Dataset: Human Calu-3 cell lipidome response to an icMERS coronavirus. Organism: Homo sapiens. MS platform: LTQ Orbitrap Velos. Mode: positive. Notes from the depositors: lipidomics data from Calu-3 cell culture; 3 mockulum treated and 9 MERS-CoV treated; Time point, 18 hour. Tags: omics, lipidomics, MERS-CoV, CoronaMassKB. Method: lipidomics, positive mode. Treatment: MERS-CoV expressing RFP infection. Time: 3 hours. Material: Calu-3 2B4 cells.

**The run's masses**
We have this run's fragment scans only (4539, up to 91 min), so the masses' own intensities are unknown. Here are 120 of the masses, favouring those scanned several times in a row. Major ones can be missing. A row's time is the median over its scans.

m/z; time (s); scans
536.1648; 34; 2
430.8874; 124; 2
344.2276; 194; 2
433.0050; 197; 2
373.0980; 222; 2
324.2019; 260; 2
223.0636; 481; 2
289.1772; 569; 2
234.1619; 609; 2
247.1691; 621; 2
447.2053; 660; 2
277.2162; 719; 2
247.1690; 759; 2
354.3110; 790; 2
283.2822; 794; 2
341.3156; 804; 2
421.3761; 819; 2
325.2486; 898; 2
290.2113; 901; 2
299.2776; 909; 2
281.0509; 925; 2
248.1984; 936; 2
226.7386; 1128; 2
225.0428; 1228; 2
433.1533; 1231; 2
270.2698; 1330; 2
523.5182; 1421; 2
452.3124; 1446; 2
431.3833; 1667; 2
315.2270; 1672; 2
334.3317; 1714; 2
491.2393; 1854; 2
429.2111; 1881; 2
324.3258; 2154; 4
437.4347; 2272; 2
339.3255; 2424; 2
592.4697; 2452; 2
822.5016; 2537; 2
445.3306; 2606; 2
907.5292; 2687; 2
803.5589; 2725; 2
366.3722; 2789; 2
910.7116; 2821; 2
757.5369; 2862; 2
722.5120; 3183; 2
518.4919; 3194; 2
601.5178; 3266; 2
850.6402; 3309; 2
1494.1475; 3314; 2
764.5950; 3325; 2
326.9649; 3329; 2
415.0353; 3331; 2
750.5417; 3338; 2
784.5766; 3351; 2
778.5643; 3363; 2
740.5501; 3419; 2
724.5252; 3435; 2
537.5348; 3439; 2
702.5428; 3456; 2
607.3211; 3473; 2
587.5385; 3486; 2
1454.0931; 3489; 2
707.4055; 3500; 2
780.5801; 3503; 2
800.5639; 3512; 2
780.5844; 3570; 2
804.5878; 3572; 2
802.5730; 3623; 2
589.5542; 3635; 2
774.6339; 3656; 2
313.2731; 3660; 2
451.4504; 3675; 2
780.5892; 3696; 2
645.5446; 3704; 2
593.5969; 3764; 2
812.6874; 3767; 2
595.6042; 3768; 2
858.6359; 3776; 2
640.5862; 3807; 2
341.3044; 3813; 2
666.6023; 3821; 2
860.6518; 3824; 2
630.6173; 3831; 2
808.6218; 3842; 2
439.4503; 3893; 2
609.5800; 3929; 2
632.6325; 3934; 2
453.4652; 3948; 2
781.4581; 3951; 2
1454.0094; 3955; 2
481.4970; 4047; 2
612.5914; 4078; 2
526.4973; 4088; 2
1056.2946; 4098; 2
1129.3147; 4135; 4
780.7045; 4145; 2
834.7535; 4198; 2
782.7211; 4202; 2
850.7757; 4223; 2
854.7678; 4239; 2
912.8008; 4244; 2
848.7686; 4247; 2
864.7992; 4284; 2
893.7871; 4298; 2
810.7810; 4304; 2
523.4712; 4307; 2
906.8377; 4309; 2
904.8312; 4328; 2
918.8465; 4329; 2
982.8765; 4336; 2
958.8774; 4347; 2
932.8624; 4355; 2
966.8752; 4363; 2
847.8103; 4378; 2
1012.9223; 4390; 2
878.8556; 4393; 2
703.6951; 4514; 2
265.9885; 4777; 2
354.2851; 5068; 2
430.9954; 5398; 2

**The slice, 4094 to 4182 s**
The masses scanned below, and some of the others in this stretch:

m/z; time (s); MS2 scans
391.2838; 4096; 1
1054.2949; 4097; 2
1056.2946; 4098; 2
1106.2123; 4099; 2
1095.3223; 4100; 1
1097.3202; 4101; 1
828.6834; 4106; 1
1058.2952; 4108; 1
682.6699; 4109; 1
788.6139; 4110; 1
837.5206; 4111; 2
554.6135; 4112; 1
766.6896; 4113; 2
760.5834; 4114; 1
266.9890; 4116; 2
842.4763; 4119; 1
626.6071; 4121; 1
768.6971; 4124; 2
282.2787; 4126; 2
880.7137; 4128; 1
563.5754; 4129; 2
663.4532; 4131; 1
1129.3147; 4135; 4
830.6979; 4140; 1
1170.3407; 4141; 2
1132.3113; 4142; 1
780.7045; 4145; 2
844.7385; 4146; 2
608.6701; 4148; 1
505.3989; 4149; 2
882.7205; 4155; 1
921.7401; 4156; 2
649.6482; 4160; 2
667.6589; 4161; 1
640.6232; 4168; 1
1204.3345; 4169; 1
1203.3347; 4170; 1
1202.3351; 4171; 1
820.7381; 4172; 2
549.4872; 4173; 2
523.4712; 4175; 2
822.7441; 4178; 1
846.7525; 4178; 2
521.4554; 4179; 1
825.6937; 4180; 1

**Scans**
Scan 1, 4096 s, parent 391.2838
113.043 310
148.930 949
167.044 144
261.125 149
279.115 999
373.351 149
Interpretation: Ion formula probably C24H39O4+. A better scan would help confirm this. Much of the strong signal is not assigned to this ion.

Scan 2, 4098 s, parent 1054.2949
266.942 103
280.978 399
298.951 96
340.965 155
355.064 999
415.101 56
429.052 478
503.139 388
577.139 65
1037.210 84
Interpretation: Reads as siloxane background ion. A better scan would help confirm this. (p = 0.93)

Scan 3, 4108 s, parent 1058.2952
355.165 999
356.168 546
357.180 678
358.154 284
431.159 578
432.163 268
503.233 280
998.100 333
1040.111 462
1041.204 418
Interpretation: Reads as siloxane background ion. A better scan would help confirm this. (p = 0.93)

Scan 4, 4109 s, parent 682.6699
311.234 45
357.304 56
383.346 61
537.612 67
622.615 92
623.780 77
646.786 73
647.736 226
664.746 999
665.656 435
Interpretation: Ion formula probably C43H88NO4+.

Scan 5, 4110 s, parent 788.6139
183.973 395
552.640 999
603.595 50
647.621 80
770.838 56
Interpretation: Ion formula probably C44H87NO8P+. A better scan would help confirm this.

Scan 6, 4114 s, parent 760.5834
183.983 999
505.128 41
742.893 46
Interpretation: Composition C42H83NO8P+; not identified further. A better scan would help confirm this. Much of the strong signal is not assigned to this ion.

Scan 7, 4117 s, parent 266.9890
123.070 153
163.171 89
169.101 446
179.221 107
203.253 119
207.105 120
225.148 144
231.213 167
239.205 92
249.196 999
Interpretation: Reads as inorganic or metal-containing ion. A better scan would help confirm this. (p = 0.78)

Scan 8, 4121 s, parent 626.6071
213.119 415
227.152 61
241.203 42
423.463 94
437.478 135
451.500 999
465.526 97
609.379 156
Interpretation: Ion formula probably C39H80NO4+. A better scan would help confirm this.

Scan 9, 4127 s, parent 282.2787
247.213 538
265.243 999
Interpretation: Ion formula probably C18H36NO+. A better scan would help confirm this. Much of the strong signal is not assigned to this ion.

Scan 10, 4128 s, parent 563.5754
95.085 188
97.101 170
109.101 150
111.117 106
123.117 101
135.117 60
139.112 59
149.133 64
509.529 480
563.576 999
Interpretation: Ion formula probably C38H75O2+. A better scan would help confirm this. (p = 0.79).
Annotated peaks: 563.576 C38H75O2+ precursor; 509.529 C34H69O2+ loss of C4H6; 149.133 C11H17+; 139.112 C9H15O+; 135.117 C10H15+; 123.117 C9H15+; 111.117 C8H15+; 109.101 C8H13+; 97.101 C7H13+; 95.085 C7H11+

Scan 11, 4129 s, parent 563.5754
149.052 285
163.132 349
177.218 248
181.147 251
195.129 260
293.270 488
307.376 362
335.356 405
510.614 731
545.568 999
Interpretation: Ion formula probably C38H75O2+.

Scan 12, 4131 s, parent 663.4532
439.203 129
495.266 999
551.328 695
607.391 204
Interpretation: [M+H]+ of C42H63O4P; probably Tris(2,4-di-tert-butylphenyl)phosphate, CC(C)(C)c1ccc(OP(=O)(Oc2ccc(C(C)(C)C)cc2C(C)(C)C)Oc2ccc(C(C)(C)C)cc2C(C)(C)C)c(C(C)(C)C)c1 or a near isomer. (p = 0.75). Class: Organic phosphoric acids and derivatives.
Annotated peaks: 607.391 C38H56O4P+ loss of C4H8; 551.328 C34H48O4P+; 495.266 C30H40O4P+; 439.203 C26H32O4P+
Chance of each structure for C42H63O4P [M+H]+: Tris(2,4-di-tert-butylphenyl)phosphate, CC(C)(C)c1ccc(OP(=O)(Oc2ccc(C(C)(C)C)cc2C(C)(C)C)Oc2ccc(C(C)(C)C)cc2C(C)(C)C)c(C(C)(C)C)c1 40%; tris(3,5-ditert-butylphenyl) phosphate, CC(C)(C)c1cc(OP(=O)(Oc2cc(C(C)(C)C)cc(C(C)(C)C)c2)Oc2cc(C(C)(C)C)cc(C(C)(C)C)c2)cc(C(C)(C)C)c1 4%; something else 56%

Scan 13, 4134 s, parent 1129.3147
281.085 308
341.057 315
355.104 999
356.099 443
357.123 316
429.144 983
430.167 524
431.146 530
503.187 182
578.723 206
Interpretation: Reads as siloxane background ion. A better scan would help confirm this. (p = 0.93)

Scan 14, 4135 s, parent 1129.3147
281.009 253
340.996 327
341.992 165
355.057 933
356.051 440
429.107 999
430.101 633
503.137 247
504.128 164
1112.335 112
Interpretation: Reads as siloxane background ion. A better scan would help confirm this. (p = 0.93)

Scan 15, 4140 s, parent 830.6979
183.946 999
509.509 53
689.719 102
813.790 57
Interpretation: Ion formula probably C48H97NO7P+. A better scan would help confirm this. Much of the strong signal is not assigned to this ion.

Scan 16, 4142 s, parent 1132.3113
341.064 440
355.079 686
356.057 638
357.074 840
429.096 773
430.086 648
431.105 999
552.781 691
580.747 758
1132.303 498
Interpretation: Reads as siloxane background ion. A better scan would help confirm this. (p = 0.93)

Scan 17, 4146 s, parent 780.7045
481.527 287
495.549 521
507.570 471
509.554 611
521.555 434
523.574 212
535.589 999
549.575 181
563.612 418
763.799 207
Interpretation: Composition C48H94NO6+; not identified further. A better scan would help confirm this.

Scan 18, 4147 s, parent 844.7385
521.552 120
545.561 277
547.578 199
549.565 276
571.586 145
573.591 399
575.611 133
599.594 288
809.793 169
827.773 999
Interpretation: Ion formula probably C53H98NO6+.

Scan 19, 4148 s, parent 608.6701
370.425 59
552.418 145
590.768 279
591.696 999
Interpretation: Ion formula probably C41H86NO+. A better scan would help confirm this.

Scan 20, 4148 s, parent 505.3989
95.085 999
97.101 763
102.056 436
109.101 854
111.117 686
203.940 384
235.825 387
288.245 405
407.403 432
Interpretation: Ion formula probably C30H53N2O4+. A better scan would help confirm this. (p = 0.71).
Annotated peaks: 288.245 C20H32O+•; 111.117 C8H15+; 109.101 C8H13+; 97.101 C7H13+; 95.085 C7H11+

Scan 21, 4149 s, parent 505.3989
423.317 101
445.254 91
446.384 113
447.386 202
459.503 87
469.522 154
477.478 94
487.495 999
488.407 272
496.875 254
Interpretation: Ion formula probably C30H53N2O4+. A better scan would help confirm this.

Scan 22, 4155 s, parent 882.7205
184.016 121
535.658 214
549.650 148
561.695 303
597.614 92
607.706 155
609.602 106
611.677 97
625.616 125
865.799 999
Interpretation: Ion formula probably C50H100NNaO7P+. The selected precursor is its M+2 isotope peak.

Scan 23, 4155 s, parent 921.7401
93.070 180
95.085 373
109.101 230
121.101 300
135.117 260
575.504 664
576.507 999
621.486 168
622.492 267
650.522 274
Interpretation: By mass alone: 135.117 C10H15+, 121.101 C9H13+, 109.101 C8H13+, 95.085 C7H11+, 93.070 C7H9+. No confident formula. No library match.

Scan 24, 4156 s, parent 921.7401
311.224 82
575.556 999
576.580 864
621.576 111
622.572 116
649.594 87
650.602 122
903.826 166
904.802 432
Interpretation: Ion formula probably C52H103N2NaO7P+. This ion alone may not settle the call.

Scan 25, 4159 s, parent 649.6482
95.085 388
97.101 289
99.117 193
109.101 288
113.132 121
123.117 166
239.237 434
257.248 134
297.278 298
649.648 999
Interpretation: Ion formula probably C43H85O3+. This ion alone may not settle the call. (p = 0.59).
Annotated peaks: 649.648 C43H85O3+ precursor; 297.278 C19H37O2+; 257.248 C16H33O2+; 239.237 C16H31O+; 123.117 C9H15+; 113.132 C8H17+; 109.101 C8H13+; 99.117 C7H15+; 97.101 C7H13+; 95.085 C7H11+

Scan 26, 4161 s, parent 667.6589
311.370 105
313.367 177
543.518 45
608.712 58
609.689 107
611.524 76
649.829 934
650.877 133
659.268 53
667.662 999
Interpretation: Reads as inorganic or metal-containing ion. (p = 0.65)

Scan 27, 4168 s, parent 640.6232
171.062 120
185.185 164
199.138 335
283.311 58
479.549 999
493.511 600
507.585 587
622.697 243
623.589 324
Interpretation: Ion formula probably C40H82NO4+.

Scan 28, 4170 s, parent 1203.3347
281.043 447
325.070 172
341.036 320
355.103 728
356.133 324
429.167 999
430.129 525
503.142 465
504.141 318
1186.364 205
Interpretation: Reads as siloxane background ion. A better scan would help confirm this. (p = 0.93)

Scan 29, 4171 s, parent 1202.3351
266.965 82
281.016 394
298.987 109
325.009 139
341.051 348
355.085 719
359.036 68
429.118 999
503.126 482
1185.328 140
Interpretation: Reads as siloxane background ion. A better scan would help confirm this. (p = 0.93)

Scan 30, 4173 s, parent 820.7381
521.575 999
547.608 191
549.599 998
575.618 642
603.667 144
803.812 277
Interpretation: Ion formula probably C51H98NO6+. A better scan would help confirm this.

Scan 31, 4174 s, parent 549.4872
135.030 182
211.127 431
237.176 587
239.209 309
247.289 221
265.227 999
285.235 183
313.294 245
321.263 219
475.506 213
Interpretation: Composition C35H65O4+; not identified further. A better scan would help confirm this.

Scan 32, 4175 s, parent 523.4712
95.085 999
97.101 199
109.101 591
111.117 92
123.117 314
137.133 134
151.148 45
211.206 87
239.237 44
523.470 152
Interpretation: Ion formula probably C33H63O4+.
Annotated peaks: 523.470 C33H63O4+ precursor; 239.237 C16H31O+; 211.206 C14H27O+; 151.148 C11H19+; 137.133 C10H17+; 123.117 C9H15+; 111.117 C8H15+; 109.101 C8H13+; 97.101 C7H13+; 95.085 C7H11+

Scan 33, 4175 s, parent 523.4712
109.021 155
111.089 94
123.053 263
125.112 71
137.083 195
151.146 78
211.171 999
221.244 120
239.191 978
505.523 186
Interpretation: Composition C33H63O4+; not identified further. A better scan would help confirm this.

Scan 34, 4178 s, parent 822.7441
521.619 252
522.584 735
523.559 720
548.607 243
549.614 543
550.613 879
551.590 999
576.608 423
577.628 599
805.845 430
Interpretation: Ion formula probably C51H98NO6+. The selected precursor is its M+2 isotope peak.

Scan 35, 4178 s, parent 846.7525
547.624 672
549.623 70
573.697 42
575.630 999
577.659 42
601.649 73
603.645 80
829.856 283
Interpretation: Ion formula probably C53H100NO6+.

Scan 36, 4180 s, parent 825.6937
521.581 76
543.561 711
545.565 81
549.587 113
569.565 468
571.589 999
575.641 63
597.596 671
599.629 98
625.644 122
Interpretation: Composition C51H94NaO6+; not identified further. A better scan would help confirm this.

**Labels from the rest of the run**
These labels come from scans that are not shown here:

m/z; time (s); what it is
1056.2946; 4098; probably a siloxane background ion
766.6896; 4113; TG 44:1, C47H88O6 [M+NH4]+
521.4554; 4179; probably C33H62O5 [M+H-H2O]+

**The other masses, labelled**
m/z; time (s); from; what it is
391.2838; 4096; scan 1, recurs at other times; tentatively C24H39O4+ (the spectrum may be mixed) (perhaps background, or a peak's tail)
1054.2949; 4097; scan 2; probably a siloxane background ion
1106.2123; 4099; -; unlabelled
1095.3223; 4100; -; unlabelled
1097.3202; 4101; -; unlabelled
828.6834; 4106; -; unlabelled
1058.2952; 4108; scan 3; probably a siloxane background ion
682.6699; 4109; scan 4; tentatively C43H88NO4+
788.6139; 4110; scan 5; tentatively C44H87NO8P+
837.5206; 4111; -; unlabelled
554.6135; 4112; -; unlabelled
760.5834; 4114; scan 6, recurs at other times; probably C42H83NO8P+ (the spectrum may be mixed) (perhaps background, or a peak's tail)
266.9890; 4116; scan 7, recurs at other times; probably an inorganic or metal-containing ion (perhaps background, or a peak's tail)
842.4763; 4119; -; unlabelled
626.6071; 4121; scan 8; tentatively C39H80NO4+
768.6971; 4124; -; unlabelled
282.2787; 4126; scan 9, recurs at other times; tentatively C18H36NO+ (the spectrum may be mixed) (perhaps background, or a peak's tail)
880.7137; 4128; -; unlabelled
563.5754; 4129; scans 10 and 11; tentatively C38H75O2+
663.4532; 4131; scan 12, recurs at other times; likely Tris(2,4-di-tert-butylphenyl)phosphate or an isomer, C42H63O4P [M+H]+, usually a lab contaminant (perhaps background, or a peak's tail)
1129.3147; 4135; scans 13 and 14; probably a siloxane background ion
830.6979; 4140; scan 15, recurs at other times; tentatively C48H97NO7P+ (the spectrum may be mixed) (perhaps background, or a peak's tail)
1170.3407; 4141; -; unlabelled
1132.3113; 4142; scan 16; probably a siloxane background ion
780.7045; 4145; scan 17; probably C48H94NO6+
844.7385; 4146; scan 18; tentatively C53H98NO6+
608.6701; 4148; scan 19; tentatively C41H86NO+
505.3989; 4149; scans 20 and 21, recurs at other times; tentatively C30H53N2O4+ (perhaps background, or a peak's tail)
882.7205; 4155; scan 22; perhaps an isotope peak of C50H100NNaO7P+
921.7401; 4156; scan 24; tentatively C52H103N2NaO7P+
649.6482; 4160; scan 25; tentatively C43H85O3+
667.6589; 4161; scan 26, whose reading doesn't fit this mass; unlabelled
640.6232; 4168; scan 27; tentatively C40H82NO4+
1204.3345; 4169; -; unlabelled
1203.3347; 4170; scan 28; probably a siloxane background ion
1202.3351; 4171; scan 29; probably a siloxane background ion
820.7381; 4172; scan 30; tentatively C51H98NO6+
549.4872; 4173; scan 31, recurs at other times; probably C35H65O4+ (perhaps background, or a peak's tail)
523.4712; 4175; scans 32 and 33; tentatively C33H63O4+
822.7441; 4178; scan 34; perhaps an isotope peak of C51H98NO6+
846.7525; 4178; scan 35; tentatively C53H100NO6+
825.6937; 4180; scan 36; probably C51H94NaO6+